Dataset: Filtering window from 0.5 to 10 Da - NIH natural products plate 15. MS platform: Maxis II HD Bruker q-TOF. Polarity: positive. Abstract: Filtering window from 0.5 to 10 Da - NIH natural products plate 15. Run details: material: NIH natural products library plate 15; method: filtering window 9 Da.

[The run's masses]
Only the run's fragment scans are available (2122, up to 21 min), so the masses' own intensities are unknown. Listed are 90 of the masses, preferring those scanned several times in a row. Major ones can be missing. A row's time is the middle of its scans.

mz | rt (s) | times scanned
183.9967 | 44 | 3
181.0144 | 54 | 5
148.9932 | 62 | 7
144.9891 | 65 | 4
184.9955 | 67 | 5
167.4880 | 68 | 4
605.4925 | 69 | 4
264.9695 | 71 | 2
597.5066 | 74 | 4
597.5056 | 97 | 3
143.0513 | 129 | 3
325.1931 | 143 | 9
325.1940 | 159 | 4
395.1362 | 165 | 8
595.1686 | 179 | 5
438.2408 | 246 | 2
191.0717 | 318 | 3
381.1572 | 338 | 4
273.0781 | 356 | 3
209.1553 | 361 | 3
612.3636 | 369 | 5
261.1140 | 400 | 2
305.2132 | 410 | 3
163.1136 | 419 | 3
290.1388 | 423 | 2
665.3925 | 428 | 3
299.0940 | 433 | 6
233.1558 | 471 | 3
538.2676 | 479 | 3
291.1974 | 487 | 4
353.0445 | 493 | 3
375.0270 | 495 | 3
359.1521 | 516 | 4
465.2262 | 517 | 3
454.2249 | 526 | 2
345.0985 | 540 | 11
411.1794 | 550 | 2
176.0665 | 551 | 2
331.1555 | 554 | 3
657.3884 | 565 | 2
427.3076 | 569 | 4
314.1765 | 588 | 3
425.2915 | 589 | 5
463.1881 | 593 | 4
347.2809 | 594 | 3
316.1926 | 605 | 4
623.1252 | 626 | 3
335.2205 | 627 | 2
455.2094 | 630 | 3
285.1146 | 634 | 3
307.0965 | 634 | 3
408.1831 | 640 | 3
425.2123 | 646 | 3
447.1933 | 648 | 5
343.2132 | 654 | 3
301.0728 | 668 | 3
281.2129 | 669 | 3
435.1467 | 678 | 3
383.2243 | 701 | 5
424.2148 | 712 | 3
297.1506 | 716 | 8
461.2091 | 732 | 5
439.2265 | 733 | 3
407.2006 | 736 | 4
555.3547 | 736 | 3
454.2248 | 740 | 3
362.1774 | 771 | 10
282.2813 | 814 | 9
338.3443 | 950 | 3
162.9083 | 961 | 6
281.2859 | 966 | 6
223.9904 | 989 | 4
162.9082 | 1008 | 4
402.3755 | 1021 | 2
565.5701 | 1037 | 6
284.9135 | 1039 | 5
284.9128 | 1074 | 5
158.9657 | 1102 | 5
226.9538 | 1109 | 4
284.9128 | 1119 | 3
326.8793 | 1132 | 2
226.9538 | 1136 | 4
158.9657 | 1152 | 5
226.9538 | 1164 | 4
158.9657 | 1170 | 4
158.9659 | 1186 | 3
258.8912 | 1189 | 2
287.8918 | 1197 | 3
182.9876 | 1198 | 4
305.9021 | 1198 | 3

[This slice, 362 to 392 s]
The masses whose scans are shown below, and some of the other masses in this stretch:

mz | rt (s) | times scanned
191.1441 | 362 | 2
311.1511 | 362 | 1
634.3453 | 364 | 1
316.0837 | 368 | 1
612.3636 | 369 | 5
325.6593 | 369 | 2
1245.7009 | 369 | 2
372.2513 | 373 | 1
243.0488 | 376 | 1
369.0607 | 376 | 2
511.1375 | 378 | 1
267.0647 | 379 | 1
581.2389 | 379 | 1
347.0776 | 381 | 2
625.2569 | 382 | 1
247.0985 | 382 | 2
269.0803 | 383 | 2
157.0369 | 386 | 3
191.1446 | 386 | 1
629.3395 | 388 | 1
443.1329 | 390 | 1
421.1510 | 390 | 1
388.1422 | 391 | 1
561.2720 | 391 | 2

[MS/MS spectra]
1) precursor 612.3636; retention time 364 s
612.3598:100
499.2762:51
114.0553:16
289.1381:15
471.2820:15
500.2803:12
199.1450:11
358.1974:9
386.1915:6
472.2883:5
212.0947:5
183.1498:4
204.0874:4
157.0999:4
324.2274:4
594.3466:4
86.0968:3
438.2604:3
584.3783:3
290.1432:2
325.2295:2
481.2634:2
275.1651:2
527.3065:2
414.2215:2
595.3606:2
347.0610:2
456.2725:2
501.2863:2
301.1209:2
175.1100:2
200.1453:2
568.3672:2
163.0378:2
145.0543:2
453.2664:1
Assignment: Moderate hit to Destruxin Ed1, CCC(C)C1NC(=O)C2CCCN2C(=O)C(CC(O)CO)OC(=O)CCNC(=O)C(C)N(C)C(=O)C(C(C)C)N(C)C1=O; C29H49N5O9 as [M+H]+. The formula is firmer than the structure. Class: Organic acids and derivatives > Peptidomimetics.
Assigned peaks: 86.0968 C5H12N+ | 114.0553 C5H8NO2+ | 183.1498 C10H19N2O+ | 199.1450 C10H19N2O2+ | 289.1381 C10H19N5O5+• | 324.2274 C17H30N3O3+ | 358.1974 C16H28N3O6+ | 386.1915 C17H28N3O7+ | 414.2215 C14H32N5O9+ | 438.2604 C22H36N3O6+ | 471.2820 C22H39N4O7+ | 499.2762 C23H39N4O8+ | 527.3065 C25H43N4O8+ loss of C4H7NO | 612.3598 C29H50N5O9+ precursor

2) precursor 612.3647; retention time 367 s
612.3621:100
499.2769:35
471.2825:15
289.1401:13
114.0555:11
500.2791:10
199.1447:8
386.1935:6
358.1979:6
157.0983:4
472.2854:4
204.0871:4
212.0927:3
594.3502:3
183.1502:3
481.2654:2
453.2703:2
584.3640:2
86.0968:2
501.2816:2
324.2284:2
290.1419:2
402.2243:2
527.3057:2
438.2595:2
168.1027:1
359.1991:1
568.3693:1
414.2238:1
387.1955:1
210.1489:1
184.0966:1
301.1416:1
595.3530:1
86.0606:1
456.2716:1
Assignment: Neutral formula C29H49N5O9 ([M+H]+); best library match Destruxin Ed1, SMILES CCC(C)C1NC(=O)C2CCCN2C(=O)C(CC(O)CO)OC(=O)CCNC(=O)C(C)N(C)C(=O)C(C(C)C)N(C)C1=O. A positional isomer or stereoisomer could give the same spectrum. (Organic acids and derivatives / Peptidomimetics).
Assigned peaks: 86.0968 C5H12N+ | 114.0555 C5H8NO2+ | 157.0983 C7H13N2O2+ | 168.1027 C9H14NO2+ | 183.1502 C10H19N2O+ | 184.0966 C9H14NO3+ | 199.1447 C10H19N2O2+ | 204.0871 C8H14NO5+ | 210.1489 C12H20NO2+ | 289.1401 C12H21N2O6+ | 358.1979 C16H28N3O6+ | 386.1935 C17H28N3O7+ | 414.2238 C19H32N3O7+ | 438.2595 C22H36N3O6+ | 453.2703 C22H37N4O6+ | 471.2825 C22H39N4O7+ | 481.2654 C23H37N4O7+ | 499.2769 C23H39N4O8+ | 527.3057 C25H43N4O8+ loss of C4H7NO | 568.3693 C28H50N5O7+ loss of CO2 | 584.3640 C28H50N5O8+ loss of CO | 594.3502 C29H48N5O8+ loss of H2O | 612.3621 C29H50N5O9+ precursor

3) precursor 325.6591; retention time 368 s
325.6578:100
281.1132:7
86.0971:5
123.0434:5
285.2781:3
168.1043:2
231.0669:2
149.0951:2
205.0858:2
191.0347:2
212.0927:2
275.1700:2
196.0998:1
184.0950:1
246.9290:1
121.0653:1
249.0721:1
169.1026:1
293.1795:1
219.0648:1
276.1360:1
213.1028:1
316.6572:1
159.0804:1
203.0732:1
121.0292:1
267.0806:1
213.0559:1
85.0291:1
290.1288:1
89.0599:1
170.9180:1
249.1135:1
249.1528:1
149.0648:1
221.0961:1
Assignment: By mass alone: 121.0653 C8H9O+, 89.0599 C4H9O2+, 86.0971 C5H12N+, 85.0291 C4H5O2+. Often a marker: 89.0599 (polyethylene glycol unit), 86.0971 (leucine or isoleucine immonium); isomers are possible.

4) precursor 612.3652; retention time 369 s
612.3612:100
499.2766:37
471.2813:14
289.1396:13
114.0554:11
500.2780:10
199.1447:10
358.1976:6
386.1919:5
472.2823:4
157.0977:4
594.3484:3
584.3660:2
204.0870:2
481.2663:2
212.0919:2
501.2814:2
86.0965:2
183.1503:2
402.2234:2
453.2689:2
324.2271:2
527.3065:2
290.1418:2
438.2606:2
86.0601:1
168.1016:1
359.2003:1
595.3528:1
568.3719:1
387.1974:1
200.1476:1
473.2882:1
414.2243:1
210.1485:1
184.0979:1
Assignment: Level 3: C29H49N5O9 | [M+H]+ | Destruxin Ed1 or isomer | C1CC2C(=O)NC(C(C)CC)C(=O)N(C)C(C(C)C)C(=O)N(C)C(C)C(=O)NCCC(=O)OC(CC(O)CO)C(=O)N2C1. Class: Peptidomimetics.
Assigned peaks: 86.0965 C5H12N+ | 114.0554 C5H8NO2+ | 157.0977 C7H13N2O2+ | 168.1016 C9H14NO2+ | 183.1503 C10H19N2O+ | 184.0979 C9H14NO3+ | 199.1447 C10H19N2O2+ | 204.0870 C8H14NO5+ | 210.1485 C12H20NO2+ | 212.0919 C10H14NO4+ | 289.1396 C12H21N2O6+ | 358.1976 C16H28N3O6+ | 386.1919 C17H28N3O7+ | 414.2243 C19H32N3O7+ | 438.2606 C22H36N3O6+ | 471.2813 C22H39N4O7+ | 481.2663 C23H37N4O7+ | 499.2766 C23H39N4O8+ | 527.3065 C25H43N4O8+ loss of C4H7NO | 568.3719 C28H50N5O7+ loss of CO2 | 584.3660 C28H50N5O8+ loss of CO | 594.3484 C29H48N5O8+ loss of H2O | 612.3612 C29H50N5O9+ precursor

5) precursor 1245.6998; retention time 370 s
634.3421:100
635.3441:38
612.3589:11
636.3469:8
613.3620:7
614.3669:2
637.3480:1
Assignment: Appears at about the same time as scan 2, and together they fit one molecule, C29H49N5O9, as [M+H]+ there and [2M+Na]+ here. That would make the ion C58H98N10NaO18+.

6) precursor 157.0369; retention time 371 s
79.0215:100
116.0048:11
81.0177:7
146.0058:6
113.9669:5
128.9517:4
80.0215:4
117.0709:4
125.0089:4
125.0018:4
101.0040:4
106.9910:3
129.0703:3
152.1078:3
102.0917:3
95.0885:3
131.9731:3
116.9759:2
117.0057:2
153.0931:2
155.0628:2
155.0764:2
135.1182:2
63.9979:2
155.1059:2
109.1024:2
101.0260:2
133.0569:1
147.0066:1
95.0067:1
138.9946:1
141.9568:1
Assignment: Ion formula C4H13O2S2+; adduct and structure open. (p = 0.97).
Assigned peaks: 79.0215 C2H7OS+ loss of C2H6OS

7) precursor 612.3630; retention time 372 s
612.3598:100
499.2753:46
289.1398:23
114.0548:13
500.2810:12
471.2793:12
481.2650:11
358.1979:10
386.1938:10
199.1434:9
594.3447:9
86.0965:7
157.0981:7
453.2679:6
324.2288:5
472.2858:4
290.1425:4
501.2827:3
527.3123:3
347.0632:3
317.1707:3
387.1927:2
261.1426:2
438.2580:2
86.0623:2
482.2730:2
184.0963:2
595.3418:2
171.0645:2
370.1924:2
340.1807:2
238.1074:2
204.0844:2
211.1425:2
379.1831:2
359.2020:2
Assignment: [M+H]+ of C29H49N5O9. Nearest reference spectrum Destruxin Ed1, CCC(C)C1NC(=O)C2CCCN2C(=O)C(CC(O)CO)OC(=O)CCNC(=O)C(C)N(C)C(=O)C(C(C)C)N(C)C1=O; the fit is partial, so an isomer is as likely. Belongs to Peptidomimetics.
Assigned peaks: 86.0965 C5H12N+ | 114.0548 C5H8NO2+ | 157.0981 C7H13N2O2+ | 289.1398 C12H21N2O6+ | 317.1707 C14H25N2O6+ | 324.2288 C17H30N3O3+ | 358.1979 C16H28N3O6+ | 386.1938 C17H28N3O7+ | 481.2650 C23H37N4O7+ | 499.2753 C23H39N4O8+ | 612.3598 C29H50N5O9+ precursor

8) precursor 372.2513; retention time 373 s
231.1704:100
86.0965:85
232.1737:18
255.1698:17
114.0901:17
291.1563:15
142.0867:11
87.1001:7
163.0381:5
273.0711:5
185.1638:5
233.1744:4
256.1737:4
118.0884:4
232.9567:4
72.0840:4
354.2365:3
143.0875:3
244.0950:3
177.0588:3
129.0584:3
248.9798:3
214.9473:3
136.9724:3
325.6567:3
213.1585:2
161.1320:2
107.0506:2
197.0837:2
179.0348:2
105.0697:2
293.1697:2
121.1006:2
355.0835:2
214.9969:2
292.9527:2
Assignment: Formula candidates: C18H34N3O5+ 0.10. By mass alone: 142.0867 C7H12NO2+, 86.0965 C5H12N+. Often a marker: 86.0965 (leucine or isoleucine immonium); isomers are possible.

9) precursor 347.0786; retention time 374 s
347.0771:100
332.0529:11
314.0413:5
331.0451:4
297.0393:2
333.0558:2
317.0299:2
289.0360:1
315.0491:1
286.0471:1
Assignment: Ion formula C17H15O8+; adduct and structure open. (p = 1.00). Likely class: Flavonoids.
Assigned peaks: 289.0360 C14H9O7+ loss of C3H6O | 297.0393 C16H9O6+ | 314.0413 C16H10O7+• | 315.0491 C16H11O7+ loss of CH4O | 317.0299 C15H9O8+ loss of C2H6 | 331.0451 C16H11O8+ loss of CH4 | 332.0529 C16H12O8+• | 347.0771 C17H15O8+ precursor

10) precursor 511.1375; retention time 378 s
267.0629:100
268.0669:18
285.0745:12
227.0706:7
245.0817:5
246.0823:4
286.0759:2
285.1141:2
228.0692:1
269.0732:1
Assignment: Best ion formula, uncertain: C28H24NaO8+. (p = 0.67).
Assigned peaks: 227.0706 C14H11O3+ | 245.0817 C14H13O4+ | 267.0629 C14H12NaO4+ | 285.0745 C14H14NaO5+

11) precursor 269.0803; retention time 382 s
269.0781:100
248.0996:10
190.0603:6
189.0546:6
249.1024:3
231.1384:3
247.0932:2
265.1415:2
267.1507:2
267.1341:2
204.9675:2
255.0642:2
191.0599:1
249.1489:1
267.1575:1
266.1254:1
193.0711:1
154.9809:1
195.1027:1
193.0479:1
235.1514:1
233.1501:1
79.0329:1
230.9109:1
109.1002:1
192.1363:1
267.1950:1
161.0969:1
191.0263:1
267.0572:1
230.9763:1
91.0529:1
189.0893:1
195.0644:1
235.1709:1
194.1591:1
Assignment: Best ion formula, uncertain: C14H14NaO4+.

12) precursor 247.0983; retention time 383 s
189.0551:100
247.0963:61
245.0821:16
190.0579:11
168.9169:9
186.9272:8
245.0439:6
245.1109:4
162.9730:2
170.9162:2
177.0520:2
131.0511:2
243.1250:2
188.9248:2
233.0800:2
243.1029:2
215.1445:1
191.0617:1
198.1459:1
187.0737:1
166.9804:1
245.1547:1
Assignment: Likely formula C14H14O4 ([M+H]+, ion C14H15O4+). A better scan would help confirm this. (p = 0.79).
Assigned peaks: 189.0551 C11H9O3+ loss of C3H6O | 247.0963 C14H15O4+ precursor
Structure candidates for C14H14O4 [M+H]+, most likely first: 20% Diallyl phthalate, C=CCOC(=O)c1ccccc1C(=O)OCC=C | 6% 7-hydroxy-4-methyl-3-(2-oxobutyl)chromen-2-one, CCC(=O)Cc1c(C)c2ccc(O)cc2oc1=O | 74% other

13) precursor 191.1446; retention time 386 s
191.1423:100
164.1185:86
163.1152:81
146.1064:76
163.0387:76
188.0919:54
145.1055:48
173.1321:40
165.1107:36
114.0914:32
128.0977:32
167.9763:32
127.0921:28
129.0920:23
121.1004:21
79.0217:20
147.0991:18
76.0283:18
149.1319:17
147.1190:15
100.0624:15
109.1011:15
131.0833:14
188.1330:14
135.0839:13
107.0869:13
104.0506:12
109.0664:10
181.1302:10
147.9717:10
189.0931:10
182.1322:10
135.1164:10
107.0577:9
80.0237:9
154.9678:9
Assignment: Best ion formula, uncertain: C13H19O+. The call may need more than this one scan. Much of the strong signal is not assigned to this ion.

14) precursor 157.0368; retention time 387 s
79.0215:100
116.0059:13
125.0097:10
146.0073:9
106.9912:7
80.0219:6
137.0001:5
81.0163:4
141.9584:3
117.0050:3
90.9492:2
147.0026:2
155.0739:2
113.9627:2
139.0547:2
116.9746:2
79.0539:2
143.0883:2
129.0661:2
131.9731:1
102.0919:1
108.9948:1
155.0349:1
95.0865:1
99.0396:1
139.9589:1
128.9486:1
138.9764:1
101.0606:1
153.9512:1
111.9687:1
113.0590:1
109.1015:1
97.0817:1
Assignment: Ion formula C4H13O2S2+; adduct and structure open. (p = 0.97).
Assigned peaks: 79.0215 C2H7OS+ loss of C2H6OS | 125.0097 C3H9OS2+ loss of CH4O

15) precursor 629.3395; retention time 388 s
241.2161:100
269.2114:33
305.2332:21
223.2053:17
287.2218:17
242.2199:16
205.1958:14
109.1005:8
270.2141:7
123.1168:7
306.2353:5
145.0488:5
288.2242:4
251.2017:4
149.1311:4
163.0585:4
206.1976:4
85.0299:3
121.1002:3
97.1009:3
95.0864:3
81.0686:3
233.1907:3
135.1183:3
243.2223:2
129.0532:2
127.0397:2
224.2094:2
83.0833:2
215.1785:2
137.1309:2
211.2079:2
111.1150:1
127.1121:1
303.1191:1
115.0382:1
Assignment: By mass alone: 123.1168 C9H15+, 109.1005 C8H13+.

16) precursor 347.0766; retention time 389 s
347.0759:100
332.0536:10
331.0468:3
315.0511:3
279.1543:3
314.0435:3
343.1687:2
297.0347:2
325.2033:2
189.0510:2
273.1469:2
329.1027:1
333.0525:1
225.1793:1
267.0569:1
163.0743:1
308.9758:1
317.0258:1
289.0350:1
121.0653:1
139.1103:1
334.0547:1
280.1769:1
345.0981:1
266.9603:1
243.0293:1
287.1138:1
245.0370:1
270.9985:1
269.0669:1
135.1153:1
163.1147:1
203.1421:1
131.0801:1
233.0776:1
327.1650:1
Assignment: Ion formula C17H15O8+; adduct and structure open. A better scan would help confirm this.

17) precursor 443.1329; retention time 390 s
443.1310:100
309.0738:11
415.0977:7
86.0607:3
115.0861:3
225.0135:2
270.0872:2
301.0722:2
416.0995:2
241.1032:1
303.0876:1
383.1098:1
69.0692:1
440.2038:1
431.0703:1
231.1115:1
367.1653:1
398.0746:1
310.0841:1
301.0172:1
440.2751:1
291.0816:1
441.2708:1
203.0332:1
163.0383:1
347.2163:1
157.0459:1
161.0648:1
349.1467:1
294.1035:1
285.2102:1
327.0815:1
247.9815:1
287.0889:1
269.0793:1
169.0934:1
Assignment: Best ion formula, uncertain: C21H24NaO9+. A better scan would help confirm this.

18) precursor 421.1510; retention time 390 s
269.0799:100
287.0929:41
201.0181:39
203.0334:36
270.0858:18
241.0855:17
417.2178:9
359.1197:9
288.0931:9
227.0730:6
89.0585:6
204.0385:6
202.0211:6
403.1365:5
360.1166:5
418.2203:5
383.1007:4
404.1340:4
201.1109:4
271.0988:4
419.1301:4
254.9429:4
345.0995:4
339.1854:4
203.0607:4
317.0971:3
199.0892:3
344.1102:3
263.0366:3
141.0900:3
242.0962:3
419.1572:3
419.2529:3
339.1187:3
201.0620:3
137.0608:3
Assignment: Best ion formula, uncertain: C21H25O9+. A better scan would help confirm this. (p = 0.77).
Assigned peaks: 203.0334 C11H7O4+ | 241.0855 C15H13O3+ | 269.0799 C16H13O4+ | 287.0929 C16H15O5+

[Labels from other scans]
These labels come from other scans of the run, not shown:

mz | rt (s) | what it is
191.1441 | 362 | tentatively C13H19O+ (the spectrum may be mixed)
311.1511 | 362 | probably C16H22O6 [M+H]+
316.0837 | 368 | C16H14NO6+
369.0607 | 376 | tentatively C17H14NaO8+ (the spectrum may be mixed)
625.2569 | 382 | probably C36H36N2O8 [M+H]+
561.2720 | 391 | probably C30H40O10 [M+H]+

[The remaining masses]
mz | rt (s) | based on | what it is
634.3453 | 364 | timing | probably [M+Na]+ of the molecule that gives 612.3636 (putatively Destruxin Ed1 or an isomer)
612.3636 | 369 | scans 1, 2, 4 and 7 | putatively Destruxin Ed1 or an isomer, C29H49N5O9 [M+H]+
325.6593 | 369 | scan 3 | not assigned
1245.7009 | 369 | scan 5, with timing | probably [2M+Na]+ of the molecule that gives 612.3636 (putatively Destruxin Ed1 or an isomer)
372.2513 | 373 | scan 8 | not assigned
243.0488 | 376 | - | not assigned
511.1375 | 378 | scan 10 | tentatively C28H24NaO8+
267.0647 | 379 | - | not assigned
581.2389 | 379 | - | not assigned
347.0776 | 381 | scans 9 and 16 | C17H15O8+
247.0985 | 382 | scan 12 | probably C14H14O4 [M+H]+
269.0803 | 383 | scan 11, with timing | probably [M+Na]+ of the molecule that gives 247.0985 (C14H14O4)
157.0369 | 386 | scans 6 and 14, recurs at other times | C4H13O2S2+ (perhaps background, or a peak's tail)
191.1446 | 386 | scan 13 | tentatively C13H19O+ (the spectrum may be mixed)
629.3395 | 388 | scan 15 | not assigned
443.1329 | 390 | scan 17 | tentatively C21H24NaO9+
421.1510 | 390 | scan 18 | tentatively C21H25O9+
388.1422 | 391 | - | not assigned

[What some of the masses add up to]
- At 369 s, 3 masses probably come from one molecule, putatively Destruxin Ed1 or an isomer (C29H49N5O9): 612.3636 [M+H]+, 634.3453 [M+Na]+ and 1245.7009 [2M+Na]+.
- At 382 s, 2 masses probably come from one molecule, C14H14O4: 247.0985 [M+H]+ and 269.0803 [M+Na]+.